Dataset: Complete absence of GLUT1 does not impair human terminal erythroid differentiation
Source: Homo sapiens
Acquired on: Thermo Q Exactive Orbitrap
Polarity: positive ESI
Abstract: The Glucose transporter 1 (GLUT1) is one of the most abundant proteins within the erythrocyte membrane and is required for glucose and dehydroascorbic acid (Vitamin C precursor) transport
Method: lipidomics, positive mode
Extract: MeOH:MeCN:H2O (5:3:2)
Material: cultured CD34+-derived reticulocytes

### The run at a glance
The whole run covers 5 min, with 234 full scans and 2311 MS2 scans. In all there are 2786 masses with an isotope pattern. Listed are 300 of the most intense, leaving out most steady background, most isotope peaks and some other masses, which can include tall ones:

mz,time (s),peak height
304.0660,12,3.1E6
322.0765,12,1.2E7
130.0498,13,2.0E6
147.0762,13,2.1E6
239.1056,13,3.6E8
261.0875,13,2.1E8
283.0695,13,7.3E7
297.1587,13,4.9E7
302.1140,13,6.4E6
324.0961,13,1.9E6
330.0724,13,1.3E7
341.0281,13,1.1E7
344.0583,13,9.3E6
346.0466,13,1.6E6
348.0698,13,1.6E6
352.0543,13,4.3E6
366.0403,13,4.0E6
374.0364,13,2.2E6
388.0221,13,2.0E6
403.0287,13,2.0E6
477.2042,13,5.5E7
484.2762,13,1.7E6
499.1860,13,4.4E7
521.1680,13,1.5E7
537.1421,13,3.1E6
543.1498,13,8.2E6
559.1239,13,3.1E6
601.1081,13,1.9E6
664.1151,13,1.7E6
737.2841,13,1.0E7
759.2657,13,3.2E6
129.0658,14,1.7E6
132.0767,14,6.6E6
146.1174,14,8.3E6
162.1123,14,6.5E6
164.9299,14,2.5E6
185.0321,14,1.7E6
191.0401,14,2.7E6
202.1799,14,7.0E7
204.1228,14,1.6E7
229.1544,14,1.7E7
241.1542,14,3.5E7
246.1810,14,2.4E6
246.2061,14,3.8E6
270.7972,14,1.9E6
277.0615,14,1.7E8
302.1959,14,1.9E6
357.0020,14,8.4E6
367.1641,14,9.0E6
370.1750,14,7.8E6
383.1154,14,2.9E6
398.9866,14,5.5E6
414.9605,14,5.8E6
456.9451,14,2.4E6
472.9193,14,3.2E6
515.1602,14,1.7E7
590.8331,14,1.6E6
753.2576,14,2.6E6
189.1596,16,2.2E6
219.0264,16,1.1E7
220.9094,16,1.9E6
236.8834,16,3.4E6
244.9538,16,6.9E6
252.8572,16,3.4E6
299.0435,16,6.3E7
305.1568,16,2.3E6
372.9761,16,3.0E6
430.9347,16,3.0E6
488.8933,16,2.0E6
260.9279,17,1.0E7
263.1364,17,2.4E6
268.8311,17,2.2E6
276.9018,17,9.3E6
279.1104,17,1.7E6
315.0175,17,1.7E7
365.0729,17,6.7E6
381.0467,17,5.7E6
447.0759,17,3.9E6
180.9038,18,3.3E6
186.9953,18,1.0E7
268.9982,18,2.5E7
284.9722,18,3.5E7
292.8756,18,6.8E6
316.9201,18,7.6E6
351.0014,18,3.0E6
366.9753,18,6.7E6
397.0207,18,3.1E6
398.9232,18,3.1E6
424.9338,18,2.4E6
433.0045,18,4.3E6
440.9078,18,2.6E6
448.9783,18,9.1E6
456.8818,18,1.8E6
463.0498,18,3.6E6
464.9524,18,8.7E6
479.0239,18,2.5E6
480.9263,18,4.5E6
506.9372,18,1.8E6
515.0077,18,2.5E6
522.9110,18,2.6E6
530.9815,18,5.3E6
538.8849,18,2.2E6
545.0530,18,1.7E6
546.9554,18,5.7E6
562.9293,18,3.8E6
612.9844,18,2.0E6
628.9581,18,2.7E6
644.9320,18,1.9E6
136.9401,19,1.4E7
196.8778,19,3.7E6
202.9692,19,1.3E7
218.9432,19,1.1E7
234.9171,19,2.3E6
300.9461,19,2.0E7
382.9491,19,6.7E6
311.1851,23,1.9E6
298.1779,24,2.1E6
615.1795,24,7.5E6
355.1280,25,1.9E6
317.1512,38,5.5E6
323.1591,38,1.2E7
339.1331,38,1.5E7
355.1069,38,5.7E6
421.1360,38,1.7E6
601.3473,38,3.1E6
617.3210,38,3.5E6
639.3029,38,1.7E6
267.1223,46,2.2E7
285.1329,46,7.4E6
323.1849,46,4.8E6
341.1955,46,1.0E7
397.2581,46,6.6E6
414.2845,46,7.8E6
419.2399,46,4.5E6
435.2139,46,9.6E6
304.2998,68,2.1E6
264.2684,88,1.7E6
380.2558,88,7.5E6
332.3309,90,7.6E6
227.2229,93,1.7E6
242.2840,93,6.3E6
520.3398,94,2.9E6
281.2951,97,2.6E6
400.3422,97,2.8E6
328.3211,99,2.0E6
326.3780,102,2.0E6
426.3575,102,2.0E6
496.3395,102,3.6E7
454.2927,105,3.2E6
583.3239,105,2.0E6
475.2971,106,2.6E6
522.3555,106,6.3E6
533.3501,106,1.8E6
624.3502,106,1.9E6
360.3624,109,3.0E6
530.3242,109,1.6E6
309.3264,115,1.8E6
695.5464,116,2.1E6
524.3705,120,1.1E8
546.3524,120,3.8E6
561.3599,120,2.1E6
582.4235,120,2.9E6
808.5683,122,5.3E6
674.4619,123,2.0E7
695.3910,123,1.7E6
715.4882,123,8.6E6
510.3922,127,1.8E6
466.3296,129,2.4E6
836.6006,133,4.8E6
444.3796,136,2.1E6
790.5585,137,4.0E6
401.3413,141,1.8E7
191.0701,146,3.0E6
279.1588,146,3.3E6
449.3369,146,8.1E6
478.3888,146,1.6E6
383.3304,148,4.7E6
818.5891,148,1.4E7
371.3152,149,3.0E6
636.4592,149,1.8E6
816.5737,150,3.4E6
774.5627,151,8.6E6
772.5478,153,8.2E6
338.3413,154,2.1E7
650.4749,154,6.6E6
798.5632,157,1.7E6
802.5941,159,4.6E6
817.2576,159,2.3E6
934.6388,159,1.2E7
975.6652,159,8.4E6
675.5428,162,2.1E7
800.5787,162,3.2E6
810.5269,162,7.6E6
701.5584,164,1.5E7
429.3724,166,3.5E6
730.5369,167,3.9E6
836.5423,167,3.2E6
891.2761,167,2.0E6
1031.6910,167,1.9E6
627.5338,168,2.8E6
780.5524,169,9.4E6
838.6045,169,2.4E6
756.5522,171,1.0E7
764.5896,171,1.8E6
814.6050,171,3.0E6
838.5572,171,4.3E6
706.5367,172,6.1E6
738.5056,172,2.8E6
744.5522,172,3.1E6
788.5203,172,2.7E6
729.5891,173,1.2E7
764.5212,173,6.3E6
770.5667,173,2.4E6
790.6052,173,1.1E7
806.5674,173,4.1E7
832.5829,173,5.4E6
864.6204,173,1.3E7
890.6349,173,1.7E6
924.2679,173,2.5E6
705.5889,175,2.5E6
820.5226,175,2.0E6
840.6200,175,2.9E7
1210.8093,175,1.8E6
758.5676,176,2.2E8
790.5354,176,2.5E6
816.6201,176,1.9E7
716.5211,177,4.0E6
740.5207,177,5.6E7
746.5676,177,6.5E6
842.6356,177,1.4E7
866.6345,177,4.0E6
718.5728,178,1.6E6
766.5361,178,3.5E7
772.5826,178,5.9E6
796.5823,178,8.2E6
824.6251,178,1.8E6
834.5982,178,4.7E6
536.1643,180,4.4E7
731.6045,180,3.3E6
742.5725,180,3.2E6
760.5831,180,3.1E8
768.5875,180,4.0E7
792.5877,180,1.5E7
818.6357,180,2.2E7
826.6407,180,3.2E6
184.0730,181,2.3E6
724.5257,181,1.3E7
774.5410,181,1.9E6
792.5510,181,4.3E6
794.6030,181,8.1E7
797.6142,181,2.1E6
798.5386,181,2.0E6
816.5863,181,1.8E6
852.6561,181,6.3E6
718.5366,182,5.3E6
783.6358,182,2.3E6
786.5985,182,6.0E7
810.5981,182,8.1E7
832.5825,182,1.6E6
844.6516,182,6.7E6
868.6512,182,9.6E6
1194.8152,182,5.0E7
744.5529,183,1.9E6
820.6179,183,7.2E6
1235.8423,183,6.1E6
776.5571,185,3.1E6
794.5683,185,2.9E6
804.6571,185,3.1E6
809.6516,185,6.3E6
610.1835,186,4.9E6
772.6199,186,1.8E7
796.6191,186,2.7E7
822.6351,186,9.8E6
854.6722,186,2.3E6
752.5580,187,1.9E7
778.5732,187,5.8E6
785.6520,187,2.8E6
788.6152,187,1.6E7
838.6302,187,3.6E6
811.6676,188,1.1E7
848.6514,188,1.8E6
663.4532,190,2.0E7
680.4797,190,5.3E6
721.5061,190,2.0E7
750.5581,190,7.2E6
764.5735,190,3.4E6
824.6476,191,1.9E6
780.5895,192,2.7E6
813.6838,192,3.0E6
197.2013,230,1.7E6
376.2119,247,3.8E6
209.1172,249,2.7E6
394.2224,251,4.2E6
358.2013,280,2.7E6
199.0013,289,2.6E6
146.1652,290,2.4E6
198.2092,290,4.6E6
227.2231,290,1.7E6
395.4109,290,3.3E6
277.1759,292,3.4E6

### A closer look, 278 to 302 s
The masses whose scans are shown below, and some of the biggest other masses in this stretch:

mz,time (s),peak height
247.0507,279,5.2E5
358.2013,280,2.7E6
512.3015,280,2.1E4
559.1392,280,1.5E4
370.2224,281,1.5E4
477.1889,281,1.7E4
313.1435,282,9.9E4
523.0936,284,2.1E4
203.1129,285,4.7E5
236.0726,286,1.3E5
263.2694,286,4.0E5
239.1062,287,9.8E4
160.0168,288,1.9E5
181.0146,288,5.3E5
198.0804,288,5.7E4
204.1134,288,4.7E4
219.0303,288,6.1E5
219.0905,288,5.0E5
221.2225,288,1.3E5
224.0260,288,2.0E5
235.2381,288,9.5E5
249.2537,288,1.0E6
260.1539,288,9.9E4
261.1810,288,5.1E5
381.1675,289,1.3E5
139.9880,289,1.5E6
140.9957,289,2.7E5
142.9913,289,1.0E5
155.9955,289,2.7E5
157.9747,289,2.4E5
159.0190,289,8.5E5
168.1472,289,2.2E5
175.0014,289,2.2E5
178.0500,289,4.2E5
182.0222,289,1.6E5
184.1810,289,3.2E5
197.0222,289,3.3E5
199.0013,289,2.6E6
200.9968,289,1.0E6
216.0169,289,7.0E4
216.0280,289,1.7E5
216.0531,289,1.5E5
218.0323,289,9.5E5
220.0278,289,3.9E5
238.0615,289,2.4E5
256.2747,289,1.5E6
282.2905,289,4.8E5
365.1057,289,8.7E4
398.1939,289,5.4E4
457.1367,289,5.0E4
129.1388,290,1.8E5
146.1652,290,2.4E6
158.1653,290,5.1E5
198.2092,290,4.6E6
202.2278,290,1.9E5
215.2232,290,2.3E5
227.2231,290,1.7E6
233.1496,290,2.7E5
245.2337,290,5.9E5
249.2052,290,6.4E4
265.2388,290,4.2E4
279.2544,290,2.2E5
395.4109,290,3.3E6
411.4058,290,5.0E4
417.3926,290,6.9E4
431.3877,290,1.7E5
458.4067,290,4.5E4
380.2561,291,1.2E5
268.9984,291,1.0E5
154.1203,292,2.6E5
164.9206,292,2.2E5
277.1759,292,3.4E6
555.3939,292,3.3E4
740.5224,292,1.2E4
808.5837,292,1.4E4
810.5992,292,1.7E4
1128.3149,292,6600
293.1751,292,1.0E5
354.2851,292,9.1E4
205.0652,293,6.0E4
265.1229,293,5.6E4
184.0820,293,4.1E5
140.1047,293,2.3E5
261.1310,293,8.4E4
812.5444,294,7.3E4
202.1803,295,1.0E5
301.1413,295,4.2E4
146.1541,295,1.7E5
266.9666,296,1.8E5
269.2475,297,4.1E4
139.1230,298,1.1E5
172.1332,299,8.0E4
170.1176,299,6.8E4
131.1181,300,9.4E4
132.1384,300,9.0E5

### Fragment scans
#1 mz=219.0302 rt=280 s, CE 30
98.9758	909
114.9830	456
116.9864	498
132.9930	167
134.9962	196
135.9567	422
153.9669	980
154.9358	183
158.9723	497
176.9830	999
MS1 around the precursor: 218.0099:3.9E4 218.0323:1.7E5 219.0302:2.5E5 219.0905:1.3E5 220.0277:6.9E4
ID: Likely inorganic or metal-containing ion. The spectrum may be mixed.

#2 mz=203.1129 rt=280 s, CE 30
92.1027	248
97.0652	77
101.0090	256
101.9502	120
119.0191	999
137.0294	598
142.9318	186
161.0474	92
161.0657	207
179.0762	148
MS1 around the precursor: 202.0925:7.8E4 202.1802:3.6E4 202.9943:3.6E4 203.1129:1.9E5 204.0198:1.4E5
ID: Reads as magnesium adduct ion (MgC8H19O4+). The spectrum may be mixed.

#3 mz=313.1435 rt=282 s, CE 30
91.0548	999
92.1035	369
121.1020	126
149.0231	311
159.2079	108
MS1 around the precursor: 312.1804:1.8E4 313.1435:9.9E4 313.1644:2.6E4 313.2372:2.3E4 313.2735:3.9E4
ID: Likely Benzyl butyl phthalate, CCCCOC(=O)c1ccccc1C(=O)OCc1ccccc1 or a close isomer (C19H20O4, [M+H]+). Class: Benzene and substituted derivatives. The spectrum may be mixed.
Assigned peaks:
- 91.0548: C7H7+
- 121.1020: C9H13+ (C10H8O4 lost)
- 149.0231: C8H5O3+ (C11H16O lost)

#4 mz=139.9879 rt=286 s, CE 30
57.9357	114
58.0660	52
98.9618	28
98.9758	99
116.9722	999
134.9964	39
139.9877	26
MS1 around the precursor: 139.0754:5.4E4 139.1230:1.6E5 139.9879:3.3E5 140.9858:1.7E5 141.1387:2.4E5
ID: Likely inorganic or metal-containing ion.

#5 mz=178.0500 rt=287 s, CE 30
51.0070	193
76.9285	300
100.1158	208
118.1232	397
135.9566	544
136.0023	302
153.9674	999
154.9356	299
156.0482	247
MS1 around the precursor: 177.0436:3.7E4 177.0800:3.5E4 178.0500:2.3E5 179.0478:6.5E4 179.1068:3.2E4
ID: Reads as nickel adduct ion (NiC6H16O2+).

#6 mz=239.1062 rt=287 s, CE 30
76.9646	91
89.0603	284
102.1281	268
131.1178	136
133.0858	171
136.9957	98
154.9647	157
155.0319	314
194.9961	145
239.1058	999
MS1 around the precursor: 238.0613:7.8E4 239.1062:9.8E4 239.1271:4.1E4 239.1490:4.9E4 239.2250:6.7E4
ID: Ion formula probably C8H19N2O4S+. The call may need more than this one scan. The spectrum may be mixed.

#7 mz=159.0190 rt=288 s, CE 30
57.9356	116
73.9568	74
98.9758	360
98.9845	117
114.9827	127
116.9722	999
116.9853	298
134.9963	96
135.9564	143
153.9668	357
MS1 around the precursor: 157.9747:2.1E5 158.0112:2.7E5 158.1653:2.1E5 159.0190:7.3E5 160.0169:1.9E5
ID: Likely inorganic or metal-containing ion.

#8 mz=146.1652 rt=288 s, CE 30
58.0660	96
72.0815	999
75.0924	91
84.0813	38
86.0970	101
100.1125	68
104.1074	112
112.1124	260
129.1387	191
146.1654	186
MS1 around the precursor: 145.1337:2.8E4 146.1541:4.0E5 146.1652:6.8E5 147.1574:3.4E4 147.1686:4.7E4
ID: [M+H]+, C7H19N3, NCCCCNCCCN, spermidine [level 2]. (Organonitrogen compounds).
Assigned peaks:
- 58.0660: C3H8N+ (C4H12N2 lost)
- 72.0815: C4H10N+ (piece *CCCCN)
- 75.0924: C3H11N2+ (C4H9N lost)
- 129.1387: C7H17N2+ (NH3 lost)
- 146.1654: precursor

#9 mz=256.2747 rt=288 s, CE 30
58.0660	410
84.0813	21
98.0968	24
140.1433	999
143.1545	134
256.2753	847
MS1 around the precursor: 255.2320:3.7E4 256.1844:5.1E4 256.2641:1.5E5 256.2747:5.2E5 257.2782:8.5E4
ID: Composition C15H34N3+; not identified further.
Assigned peaks:
- 58.0660: C3H8N+ (C12H26N2 lost)
- 140.1433: C9H18N+ (C6H16N2 lost)
- 143.1545: C8H19N2+ (C7H15N lost)
- 256.2753: precursor

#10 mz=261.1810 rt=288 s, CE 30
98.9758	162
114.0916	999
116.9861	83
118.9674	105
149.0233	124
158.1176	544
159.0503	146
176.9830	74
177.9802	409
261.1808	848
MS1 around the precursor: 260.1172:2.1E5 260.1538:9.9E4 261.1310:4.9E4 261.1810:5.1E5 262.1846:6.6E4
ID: Ion formula probably C12H25N2O4+. The call may need more than this one scan.
Assigned peaks:
- 114.0916: C6H12NO+ (C6H13NO3 lost)
- 158.1176: C8H16NO2+ (C4H9NO2 lost)
- 261.1808: precursor

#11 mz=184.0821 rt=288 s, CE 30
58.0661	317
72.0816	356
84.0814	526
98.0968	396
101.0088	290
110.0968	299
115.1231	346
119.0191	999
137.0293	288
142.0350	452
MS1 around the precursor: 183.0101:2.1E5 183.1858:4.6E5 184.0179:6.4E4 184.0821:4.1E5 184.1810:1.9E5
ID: Losses from the precursor: C3H6 to 142.0350. The spectrum may be mixed.

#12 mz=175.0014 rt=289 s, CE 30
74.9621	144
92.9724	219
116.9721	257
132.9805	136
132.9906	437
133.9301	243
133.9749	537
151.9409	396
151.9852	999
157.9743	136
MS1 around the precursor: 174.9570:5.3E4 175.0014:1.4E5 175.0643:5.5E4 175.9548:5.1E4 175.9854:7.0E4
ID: Likely inorganic or metal-containing ion. The spectrum may be mixed.

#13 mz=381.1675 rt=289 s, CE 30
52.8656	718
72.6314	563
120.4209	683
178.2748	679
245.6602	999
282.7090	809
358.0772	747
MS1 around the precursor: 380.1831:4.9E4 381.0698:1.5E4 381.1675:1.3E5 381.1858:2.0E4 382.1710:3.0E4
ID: Composition C21H26NaO5+; not identified further. This ion alone may not settle the call. Some main peaks are unassigned, so the spectrum may be mixed.

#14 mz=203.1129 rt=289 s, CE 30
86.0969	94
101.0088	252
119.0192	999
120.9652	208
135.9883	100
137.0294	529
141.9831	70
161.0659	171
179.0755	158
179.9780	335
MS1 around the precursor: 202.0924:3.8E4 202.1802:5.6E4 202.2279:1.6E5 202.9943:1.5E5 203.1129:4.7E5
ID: Reads as magnesium adduct ion (MgC8H19O4+).

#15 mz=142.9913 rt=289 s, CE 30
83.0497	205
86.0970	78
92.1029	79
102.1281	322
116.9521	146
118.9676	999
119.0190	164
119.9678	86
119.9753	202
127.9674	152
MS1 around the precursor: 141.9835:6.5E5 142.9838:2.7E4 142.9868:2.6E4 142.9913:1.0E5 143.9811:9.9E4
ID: Reads as copper adduct ion (CuC6H8+). The spectrum may be mixed.

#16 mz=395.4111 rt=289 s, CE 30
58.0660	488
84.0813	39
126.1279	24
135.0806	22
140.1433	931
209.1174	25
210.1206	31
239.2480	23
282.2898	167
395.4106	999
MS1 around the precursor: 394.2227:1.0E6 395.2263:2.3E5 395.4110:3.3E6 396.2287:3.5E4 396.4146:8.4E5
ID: Level 2: HALS: 61260-55-7 | C24H50N4 | [M+H]+ | C1C(NCCCCCCNC2CC(C)(C)NC(C)(C)C2)CC(C)(C)NC1(C)C. Compound class: Organoheterocyclic compounds.
Assigned peaks:
- 58.0660: C3H8N+
- 84.0813: C5H10N+ tetrahydropyridinium (piperidine type)
- 126.1279: C8H16N+
- 140.1433: C9H18N+ (piece *C1CC(C)(C)NC(C)(C)C1)
- 239.2480: C15H31N2+ (piece *CCCCCCNC1CC(C)(C)NC(C)(C)C1)
- 395.4106: precursor

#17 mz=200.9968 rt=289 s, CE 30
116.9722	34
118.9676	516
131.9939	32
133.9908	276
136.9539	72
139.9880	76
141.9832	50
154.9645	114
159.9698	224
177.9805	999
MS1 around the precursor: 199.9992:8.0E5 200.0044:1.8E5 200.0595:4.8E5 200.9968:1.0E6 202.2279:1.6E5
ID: Likely inorganic or metal-containing ion.

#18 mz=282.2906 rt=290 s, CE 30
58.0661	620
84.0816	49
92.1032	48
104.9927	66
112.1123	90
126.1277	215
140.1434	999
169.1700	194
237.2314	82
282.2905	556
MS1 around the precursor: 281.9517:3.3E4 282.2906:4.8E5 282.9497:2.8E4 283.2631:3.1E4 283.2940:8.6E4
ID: Likely formula C17H35N3 ([M+H]+, ion C17H36N3+).
Assigned peaks:
- 58.0661: C3H8N+
- 84.0816: C5H10N+ (C12H26N2 lost)
- 112.1123: C7H14N+ (C10H22N2 lost)
- 126.1277: C8H16N+ (C9H20N2 lost)
- 140.1434: C9H18N+ (C8H18N2 lost)
- 169.1700: C10H21N2+ (C7H15N lost)
- 282.2905: precursor
Chance of each structure for C17H35N3 [M+H]+:
- 0.13 CC1CN(C)C(C)CC1NC1CC(C)(C)NC(C)(C)C1
- 0.87 other

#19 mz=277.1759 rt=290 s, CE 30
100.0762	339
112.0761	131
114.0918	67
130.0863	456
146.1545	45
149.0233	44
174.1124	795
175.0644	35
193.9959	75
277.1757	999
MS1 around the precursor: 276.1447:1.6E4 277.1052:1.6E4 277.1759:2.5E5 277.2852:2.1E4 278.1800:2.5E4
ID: Ion formula probably C12H25N2O5+.
Assigned peaks:
- 100.0762: C5H10NO+ (C7H15NO4 lost)
- 112.0761: C6H10NO+ (C6H15NO4 lost)
- 114.0918: C6H12NO+ (C6H13NO4 lost)
- 130.0863: C6H12NO2+ (C6H13NO3 lost)
- 146.1545: C8H20NO+ (C4H5NO4 lost)
- 149.0233: C8H5O3+
- 174.1124: C8H16NO3+ (C4H9NO2 lost)
- 277.1757: precursor

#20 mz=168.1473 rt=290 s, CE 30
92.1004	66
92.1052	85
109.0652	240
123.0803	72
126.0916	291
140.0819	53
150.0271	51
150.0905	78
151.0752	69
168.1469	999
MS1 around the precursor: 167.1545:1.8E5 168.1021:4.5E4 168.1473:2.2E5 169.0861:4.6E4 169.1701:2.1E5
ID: Elutes with scan 8, and the two masses fit one molecule, C7H19N3, as [M+H]+ there and [M+Na]+ here. So this ion is probably C7H19N3Na+.

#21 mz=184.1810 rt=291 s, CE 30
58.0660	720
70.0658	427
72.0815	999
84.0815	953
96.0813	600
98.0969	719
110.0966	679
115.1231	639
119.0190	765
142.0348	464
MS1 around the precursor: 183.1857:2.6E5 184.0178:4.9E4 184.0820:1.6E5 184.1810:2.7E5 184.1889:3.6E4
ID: Composition C10H22N3+; not identified further.
Assigned peaks:
- 58.0660: C3H8N+ (C7H14N2 lost)
- 70.0658: C4H8N+ (C6H14N2 lost)
- 72.0815: C4H10N+ (C6H12N2 lost)
- 84.0815: C5H10N+ (C5H12N2 lost)
- 96.0813: C6H10N+ (C4H12N2 lost)
- 98.0969: C6H12N+ (C4H10N2 lost)
- 110.0966: C7H12N+ (C3H10N2 lost)
- 115.1231: C6H15N2+ (C4H7N lost)

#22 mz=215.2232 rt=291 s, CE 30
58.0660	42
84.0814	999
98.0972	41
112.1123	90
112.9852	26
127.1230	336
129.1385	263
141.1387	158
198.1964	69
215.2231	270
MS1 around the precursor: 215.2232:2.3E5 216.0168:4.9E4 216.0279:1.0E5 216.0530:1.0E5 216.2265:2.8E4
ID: Likely formula C11H26N4 ([M+H]+, ion C11H27N4+). Class: Organonitrogen compounds.
Assigned peaks:
- 58.0660: C3H8N+ (C8H19N3 lost)
- 84.0814: C5H10N+ (C6H17N3 lost)
- 98.0972: C6H12N+ (C5H15N3 lost)
- 112.1123: C7H14N+ (C4H13N3 lost)
- 127.1230: C7H15N2+ (C4H12N2 lost)
- 129.1385: C7H17N2+ (C4H10N2 lost)
- 141.1387: C8H17N2+ (C3H10N2 lost)
- 198.1964: C11H24N3+ (NH3 lost)
- 215.2231: precursor
Chance of each structure for C11H26N4 [M+H]+:
- 0.23 C=NCCCNCCCCNCCCN
- 0.06 1,4,8,12-tetrazacyclopentadecane, C1CNCCCNCCNCCCNC1
- 0.04 1,4,7,11-tetrazacyclopentadecane, C1CCNCCNCCNCCCNC1
- 0.67 other

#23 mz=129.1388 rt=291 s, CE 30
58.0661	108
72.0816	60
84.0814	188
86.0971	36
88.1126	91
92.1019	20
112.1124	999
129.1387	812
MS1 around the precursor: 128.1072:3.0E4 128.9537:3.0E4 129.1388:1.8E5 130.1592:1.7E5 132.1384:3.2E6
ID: Comes out with scan 8, and the two masses fit one molecule, C7H19N3, as [M+H]+ there and [M+H-NH3]+ here. So this ion is probably C7H17N2+.
Assigned peaks:
- 58.0661: C3H8N+ (C4H9N lost)
- 72.0816: C4H10N+ (C3H7N lost)
- 84.0814: C5H10N+ (C2H7N lost)
- 88.1126: C5H14N+ (C2H3N lost)
- 112.1124: C7H14N+ (NH3 lost)
- 129.1387: precursor

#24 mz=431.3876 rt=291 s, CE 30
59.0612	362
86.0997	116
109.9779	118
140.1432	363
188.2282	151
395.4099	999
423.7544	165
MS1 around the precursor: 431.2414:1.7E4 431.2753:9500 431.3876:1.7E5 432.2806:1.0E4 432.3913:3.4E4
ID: Unknown.

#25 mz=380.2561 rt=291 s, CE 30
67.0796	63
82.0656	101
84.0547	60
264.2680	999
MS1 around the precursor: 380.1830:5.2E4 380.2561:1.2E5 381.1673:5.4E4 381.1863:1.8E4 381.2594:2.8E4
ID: A weak lead: SPBP 18:1;O2, C18H38NO5P, [M+H]+.

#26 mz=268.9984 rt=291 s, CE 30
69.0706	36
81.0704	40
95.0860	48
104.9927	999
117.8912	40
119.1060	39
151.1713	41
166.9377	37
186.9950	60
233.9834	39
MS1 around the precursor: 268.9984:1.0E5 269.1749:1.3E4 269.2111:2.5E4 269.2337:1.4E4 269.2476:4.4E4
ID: Reads as salt cluster ion (C6H9O6Na4+). The spectrum may be mixed.

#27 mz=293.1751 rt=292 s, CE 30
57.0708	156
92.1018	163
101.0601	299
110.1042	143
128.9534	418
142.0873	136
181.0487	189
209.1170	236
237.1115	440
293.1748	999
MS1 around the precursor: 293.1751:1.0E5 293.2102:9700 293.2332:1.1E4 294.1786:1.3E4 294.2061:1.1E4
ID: Ion formula probably C17H25O4+. This scan alone may not settle the call.

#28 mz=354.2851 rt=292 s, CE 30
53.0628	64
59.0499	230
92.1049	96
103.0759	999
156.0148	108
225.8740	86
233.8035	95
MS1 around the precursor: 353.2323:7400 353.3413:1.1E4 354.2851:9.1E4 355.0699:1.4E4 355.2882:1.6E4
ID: Likely formula C17H36O6 ([M+NH4]+, ion C17H40NO6+). Class: Organooxygen compounds. This scan alone may not settle the call.
Assigned peaks:
- 59.0499: C3H7O+
- 103.0759: C5H11O2+
Chance of each structure for C17H36O6 [M+NH4]+:
- 0.38 CCCCOCCOCCOCOCCOCCOCCCC
- 0.62 other

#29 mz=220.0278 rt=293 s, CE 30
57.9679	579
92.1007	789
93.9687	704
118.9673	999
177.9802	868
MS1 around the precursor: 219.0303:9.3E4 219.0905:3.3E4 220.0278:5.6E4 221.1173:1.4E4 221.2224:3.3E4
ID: Likely inorganic or metal-containing ion.

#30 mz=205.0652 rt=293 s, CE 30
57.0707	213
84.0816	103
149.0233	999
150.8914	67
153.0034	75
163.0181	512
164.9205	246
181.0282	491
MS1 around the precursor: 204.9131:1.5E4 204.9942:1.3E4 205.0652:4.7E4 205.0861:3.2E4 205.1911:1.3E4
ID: Losses from the precursor: C3H6 to 163.0181. The spectrum may be mixed.

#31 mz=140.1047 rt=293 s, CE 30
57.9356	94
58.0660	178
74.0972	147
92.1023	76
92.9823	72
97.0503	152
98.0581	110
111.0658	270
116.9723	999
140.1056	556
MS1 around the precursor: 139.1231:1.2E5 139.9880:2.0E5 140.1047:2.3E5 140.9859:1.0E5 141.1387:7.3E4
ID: No annotation. The spectrum may be mixed.

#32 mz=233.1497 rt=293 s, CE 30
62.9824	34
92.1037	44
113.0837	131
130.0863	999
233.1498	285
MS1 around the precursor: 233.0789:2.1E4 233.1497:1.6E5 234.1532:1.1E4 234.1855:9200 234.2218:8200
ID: Ion formula probably C10H21N2O4+. Class: Carboxylic acids and derivatives.
Assigned peaks:
- 130.0863: C6H12NO2+ (C4H9NO2 lost)
- 233.1498: precursor

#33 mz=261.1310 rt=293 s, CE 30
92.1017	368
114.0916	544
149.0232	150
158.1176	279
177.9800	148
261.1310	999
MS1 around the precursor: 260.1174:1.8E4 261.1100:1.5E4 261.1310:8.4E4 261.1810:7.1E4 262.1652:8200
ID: Composition C10H22NaO6+; not identified further. This ion alone may not settle the call. Some main peaks are unassigned, so the spectrum may be mixed. The spectrum may be mixed.

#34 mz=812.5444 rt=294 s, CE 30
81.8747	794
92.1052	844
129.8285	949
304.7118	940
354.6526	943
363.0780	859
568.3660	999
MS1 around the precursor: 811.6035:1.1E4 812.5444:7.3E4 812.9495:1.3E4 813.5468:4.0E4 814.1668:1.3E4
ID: Ion formula probably C44H79NO10P+. This scan alone may not settle the call. Some main peaks are unassigned, so the spectrum may be mixed.

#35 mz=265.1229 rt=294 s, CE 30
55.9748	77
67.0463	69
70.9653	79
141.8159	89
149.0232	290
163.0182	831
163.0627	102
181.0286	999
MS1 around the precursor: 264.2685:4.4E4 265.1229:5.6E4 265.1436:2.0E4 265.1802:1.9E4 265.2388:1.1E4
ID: Candidate ion formulas, none certain: C18H17O2+, score 0.63. The spectrum may be mixed.

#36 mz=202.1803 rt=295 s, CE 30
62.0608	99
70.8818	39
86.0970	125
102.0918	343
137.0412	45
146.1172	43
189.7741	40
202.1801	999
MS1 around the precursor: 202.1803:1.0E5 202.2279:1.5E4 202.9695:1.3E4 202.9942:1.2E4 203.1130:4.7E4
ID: [M+H]+ of C11H23NO2, probably 4-Hydroxy-1-(2-hydroxyethyl)-2,2,6,6-tetramethylpiperidine, CC1(C)CC(O)CC(C)(C)N1CCO. Class: Piperidines.
Assigned peaks:
- 62.0608: C2H8NO+ (C9H16O lost)
- 86.0970: C5H12N+ (C6H12O2 lost)
- 102.0918: C5H12NO+ (C6H12O lost)
- 146.1172: C7H16NO2+ (C4H8 lost)
- 202.1801: precursor
Chance of each structure for C11H23NO2 [M+H]+:
- 0.74 4-Hydroxy-1-(2-hydroxyethyl)-2,2,6,6-tetramethylpiperidine, CC1(C)CC(O)CC(C)(C)N1CCO
- 0.04 1-(2-hydroxyethyl)-2,2,5,6-tetramethylpiperidin-4-ol, CC1C(O)CC(C)(C)N(CCO)C1C
- 0.04 1-(2-hydroxyethyl)-2,2,5,5-tetramethylpiperidin-4-ol, CC1(C)CN(CCO)C(C)(C)CC1O
- 0.18 other

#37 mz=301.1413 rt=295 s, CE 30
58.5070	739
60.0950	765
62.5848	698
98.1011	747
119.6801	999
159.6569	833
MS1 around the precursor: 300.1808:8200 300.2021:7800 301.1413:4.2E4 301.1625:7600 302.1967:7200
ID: Ion formula probably C16H22NaO4+. This ion alone may not settle the call. Some main peaks are unassigned, so the spectrum may be mixed.

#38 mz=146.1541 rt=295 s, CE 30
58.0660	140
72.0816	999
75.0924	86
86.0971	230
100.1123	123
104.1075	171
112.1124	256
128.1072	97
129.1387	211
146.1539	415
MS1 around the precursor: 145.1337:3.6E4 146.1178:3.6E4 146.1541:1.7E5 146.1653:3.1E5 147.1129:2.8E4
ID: Likely formula C8H19NO ([M+H]+, ion C8H20NO+). Class: Organonitrogen compounds. The spectrum may be mixed.
Assigned peaks:
- 58.0660: C3H8N+ (C5H12O lost)
- 72.0816: C4H10N+ (C4H10O lost)
- 86.0971: C5H12N+ (C3H8O lost)
- 100.1123: C6H14N+ (C2H6O lost)
- 104.1075: C5H14NO+ (C3H6 lost)
- 112.1124: C7H14N+
- 146.1539: precursor

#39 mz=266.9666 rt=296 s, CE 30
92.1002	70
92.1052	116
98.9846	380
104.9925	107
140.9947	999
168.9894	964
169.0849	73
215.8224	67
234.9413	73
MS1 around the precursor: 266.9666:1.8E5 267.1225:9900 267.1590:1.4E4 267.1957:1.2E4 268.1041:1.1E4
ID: Tentatively 2,3-Bisphosphoglyceric acid, O=C(O)C(COP(=O)(O)O)OP(=O)(O)O or a related isomer (C3H8O10P2, [M+H]+). Class: Organic phosphonic acids and derivatives.
Assigned peaks:
- 98.9846: H4O4P+ (C3H5O6P lost)
- 140.9947: C2H6O5P+ (CH3O5P lost)
- 168.9894: C3H6O6P+ (H3PO4 lost)
- 234.9413: C2H5O9P2+ (CH4O lost)
Chance of each structure for C3H8O10P2 [M+H]+:
- 0.37 2,3-Bisphosphoglyceric acid, O=C(O)C(COP(=O)(O)O)OP(=O)(O)O
- 0.09 1,3-Bisphosphoglyceric acid, O=C(OP(=O)(O)O)C(O)COP(=O)(O)O
- 0.03 (1,2-dihydroxy-3-oxo-3-phosphonooxypropyl)phosphonic acid, O=C(OP(=O)(O)O)C(O)C(O)P(=O)(O)O
- 0.51 other

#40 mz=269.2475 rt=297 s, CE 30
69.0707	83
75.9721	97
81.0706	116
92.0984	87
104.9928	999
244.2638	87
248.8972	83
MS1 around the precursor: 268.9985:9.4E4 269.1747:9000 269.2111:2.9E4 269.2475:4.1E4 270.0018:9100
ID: Unknown. The spectrum may be mixed.

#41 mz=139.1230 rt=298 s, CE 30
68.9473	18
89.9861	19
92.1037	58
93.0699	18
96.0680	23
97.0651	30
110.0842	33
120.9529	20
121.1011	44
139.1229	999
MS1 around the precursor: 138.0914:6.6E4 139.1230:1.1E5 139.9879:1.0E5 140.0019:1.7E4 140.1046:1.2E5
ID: Ion formula probably C8H15N2+.

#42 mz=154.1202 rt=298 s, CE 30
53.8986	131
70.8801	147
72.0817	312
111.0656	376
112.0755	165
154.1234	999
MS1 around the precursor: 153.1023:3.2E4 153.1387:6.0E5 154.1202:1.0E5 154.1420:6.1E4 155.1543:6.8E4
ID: Ion formula probably C7H17NNaO+. This scan alone may not settle the call. The spectrum may be mixed.
Assigned peaks:
- 72.0817: C4H10N+ (C3H7NaO lost)

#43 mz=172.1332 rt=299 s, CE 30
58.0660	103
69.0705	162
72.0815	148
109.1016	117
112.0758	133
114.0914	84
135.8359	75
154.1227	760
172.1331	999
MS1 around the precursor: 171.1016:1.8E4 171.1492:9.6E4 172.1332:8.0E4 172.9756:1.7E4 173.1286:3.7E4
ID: Composition C9H18NO2+; not identified further.
Assigned peaks:
- 58.0660: C3H8N+ (C6H10O2 lost)
- 69.0705: C5H9+ (C4H9NO2 lost)
- 72.0815: C4H10N+ (C5H8O2 lost)
- 109.1016: C8H13+ (CH5NO2 lost)
- 112.0758: C6H10NO+ (C3H8O lost)
- 114.0914: C6H12NO+ (C3H6O lost)
- 154.1227: C9H16NO+ (H2O lost)
- 172.1331: precursor

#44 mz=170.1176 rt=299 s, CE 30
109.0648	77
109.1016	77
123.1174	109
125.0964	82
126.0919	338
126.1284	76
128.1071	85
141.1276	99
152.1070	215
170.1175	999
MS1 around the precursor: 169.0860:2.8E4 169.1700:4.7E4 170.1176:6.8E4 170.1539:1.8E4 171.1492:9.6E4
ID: Composition C9H16NO2+; not identified further.
Assigned peaks:
- 109.0648: C7H9O+ (C2H7NO lost)
- 109.1016: C8H13+ (CH3NO2 lost)
- 125.0964: C8H13O+ (CH3NO lost)
- 126.0919: C7H12NO+ (C2H4O lost)
- 126.1284: C8H16N+ (CO2 lost)
- 128.1071: C7H14NO+ (C2H2O lost)
- 152.1070: C9H14NO+ (H2O lost)
- 170.1175: precursor

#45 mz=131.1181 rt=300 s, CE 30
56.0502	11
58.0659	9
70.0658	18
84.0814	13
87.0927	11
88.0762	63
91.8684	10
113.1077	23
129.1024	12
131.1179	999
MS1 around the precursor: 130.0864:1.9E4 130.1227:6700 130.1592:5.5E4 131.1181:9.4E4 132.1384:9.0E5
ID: [M+H]+ of C6H14N2O. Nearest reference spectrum 1-Piperazineethanol, OCCN1CCNCC1; the fit is partial, so an isomer is as likely.
Assigned peaks:
- 56.0502: C3H6N+ (C3H9NO lost)
- 58.0659: C3H8N+ (C3H7NO lost)
- 70.0658: C4H8N+ (C2H7NO lost)
- 84.0814: C5H10N+ (CH5NO lost)
- 88.0762: C4H10NO+ (C2H5N lost)
- 113.1077: C6H13N2+ (H2O lost)
- 131.1179: precursor

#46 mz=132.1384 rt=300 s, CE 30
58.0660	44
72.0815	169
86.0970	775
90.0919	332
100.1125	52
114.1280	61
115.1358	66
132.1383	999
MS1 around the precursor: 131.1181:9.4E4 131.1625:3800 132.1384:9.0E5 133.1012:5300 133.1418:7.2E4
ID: Composition C7H18NO+; not identified further.
Assigned peaks:
- 58.0660: C3H8N+ (C4H10O lost)
- 72.0815: C4H10N+ (C3H8O lost)
- 86.0970: C5H12N+ (C2H6O lost)
- 90.0919: C4H12NO+ (C3H6 lost)
- 100.1125: C6H14N+ (CH4O lost)
- 114.1280: C7H16N+ (H2O lost)
- 132.1383: precursor

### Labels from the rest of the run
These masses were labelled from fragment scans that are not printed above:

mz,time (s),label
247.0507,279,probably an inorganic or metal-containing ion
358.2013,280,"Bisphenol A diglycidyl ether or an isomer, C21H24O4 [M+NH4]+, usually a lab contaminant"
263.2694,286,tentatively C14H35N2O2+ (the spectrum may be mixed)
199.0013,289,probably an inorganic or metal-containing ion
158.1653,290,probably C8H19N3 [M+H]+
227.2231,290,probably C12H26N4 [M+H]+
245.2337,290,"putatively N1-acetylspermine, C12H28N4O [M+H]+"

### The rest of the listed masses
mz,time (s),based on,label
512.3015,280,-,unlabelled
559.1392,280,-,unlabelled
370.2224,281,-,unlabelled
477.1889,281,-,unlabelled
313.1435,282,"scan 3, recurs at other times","likely Benzyl butyl phthalate or an isomer, C19H20O4 [M+H]+ (the spectrum may be mixed), usually a lab contaminant (perhaps background, or a peak's tail)"
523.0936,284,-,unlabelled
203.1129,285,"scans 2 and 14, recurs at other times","probably a magnesium adduct ion (perhaps background, or a peak's tail)"
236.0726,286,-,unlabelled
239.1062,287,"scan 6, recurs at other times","tentatively C8H19N2O4S+ (the spectrum may be mixed) (perhaps background, or a peak's tail)"
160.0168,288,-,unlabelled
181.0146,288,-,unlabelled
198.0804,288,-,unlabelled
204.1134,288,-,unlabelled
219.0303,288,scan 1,probably an inorganic or metal-containing ion
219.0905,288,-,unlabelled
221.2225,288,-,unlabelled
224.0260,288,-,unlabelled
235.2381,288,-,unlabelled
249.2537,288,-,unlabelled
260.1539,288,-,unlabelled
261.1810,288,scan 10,tentatively C12H25N2O4+
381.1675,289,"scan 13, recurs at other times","probably C21H26NaO5+ (the spectrum may be mixed) (perhaps background, or a peak's tail)"
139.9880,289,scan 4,probably an inorganic or metal-containing ion
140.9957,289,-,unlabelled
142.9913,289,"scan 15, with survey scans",probably an isotope peak of 140.9957
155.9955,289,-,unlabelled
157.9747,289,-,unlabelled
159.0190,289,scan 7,probably an inorganic or metal-containing ion
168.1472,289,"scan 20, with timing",probably [M+Na]+ of the molecule that gives 146.1652 (putatively spermidine)
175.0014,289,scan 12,probably an inorganic or metal-containing ion
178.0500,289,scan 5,probably a nickel adduct ion
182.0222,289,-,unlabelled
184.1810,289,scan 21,C10H22N3+
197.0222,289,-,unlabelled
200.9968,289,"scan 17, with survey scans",probably an isotope peak of 199.0013
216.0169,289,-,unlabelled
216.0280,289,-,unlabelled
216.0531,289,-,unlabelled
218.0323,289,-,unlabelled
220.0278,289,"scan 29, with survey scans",probably an isotope peak of 218.0323
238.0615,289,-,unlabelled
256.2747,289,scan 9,C15H34N3+
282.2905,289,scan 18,probably C17H35N3 [M+H]+
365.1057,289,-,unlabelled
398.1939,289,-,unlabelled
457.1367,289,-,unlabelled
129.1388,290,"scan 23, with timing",probably [M+H-NH3]+ of the molecule that gives 146.1652 (putatively spermidine)
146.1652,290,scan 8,"putatively spermidine, C7H19N3 [M+H]+"
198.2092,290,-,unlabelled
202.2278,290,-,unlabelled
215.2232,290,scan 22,probably C11H26N4 [M+H]+
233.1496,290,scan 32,tentatively C10H21N2O4+
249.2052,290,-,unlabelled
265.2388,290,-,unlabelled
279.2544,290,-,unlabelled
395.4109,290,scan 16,"putatively HALS: 61260-55-7, C24H50N4 [M+H]+, usually a lab contaminant"
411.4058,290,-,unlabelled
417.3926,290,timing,"probably [M+Na]+ of the molecule that gives 395.4109 (putatively HALS: 61260-55-7), usually a lab contaminant"
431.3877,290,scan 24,unlabelled
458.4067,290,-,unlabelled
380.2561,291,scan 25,"tentatively SPBP 18:1;O2, C18H38NO5P [M+H]+"
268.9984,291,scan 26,probably a salt cluster ion
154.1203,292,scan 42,tentatively C7H17NNaO+ (the spectrum may be mixed)
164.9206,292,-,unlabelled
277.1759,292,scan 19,tentatively C12H25N2O5+
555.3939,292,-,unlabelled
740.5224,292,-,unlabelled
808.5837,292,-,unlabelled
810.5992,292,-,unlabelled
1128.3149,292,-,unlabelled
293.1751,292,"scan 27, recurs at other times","tentatively C17H25O4+ (perhaps background, or a peak's tail)"
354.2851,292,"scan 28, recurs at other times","probably C17H36O6 [M+NH4]+ (perhaps background, or a peak's tail)"
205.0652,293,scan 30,unlabelled
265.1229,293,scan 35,unlabelled
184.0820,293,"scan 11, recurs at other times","unlabelled (perhaps background, or a peak's tail)"
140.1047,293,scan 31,unlabelled
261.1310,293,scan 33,probably C10H22NaO6+ (the spectrum may be mixed)
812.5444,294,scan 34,tentatively C44H79NO10P+ (the spectrum may be mixed)
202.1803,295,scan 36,"likely 4-Hydroxy-1-(2-hydroxyethyl)-2,2,6,6-tetramethylpiperidine, C11H23NO2 [M+H]+, usually a lab contaminant"
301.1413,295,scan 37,tentatively C16H22NaO4+ (the spectrum may be mixed)
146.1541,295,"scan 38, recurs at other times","probably C8H19NO [M+H]+ (the spectrum may be mixed) (perhaps background, or a peak's tail)"
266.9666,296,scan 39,"tentatively 2,3-Bisphosphoglyceric acid or an isomer, C3H8O10P2 [M+H]+"
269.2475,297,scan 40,unlabelled
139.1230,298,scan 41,tentatively C8H15N2+
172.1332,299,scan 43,C9H18NO2+
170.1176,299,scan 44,C9H16NO2+
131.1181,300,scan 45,"tentatively 1-Piperazineethanol or an isomer, C6H14N2O [M+H]+, usually a lab contaminant"
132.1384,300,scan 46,C7H18NO+

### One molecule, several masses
- At 290 s, 2 masses probably come from one molecule, putatively HALS: 61260-55-7 (C24H50N4), usually a lab contaminant: 395.4109 [M+H]+ and 417.3926 [M+Na]+.
- At 290 s, 3 masses probably come from one molecule, putatively spermidine (C7H19N3): 146.1652 [M+H]+, 168.1472 [M+Na]+ and 129.1388 [M+H-NH3]+.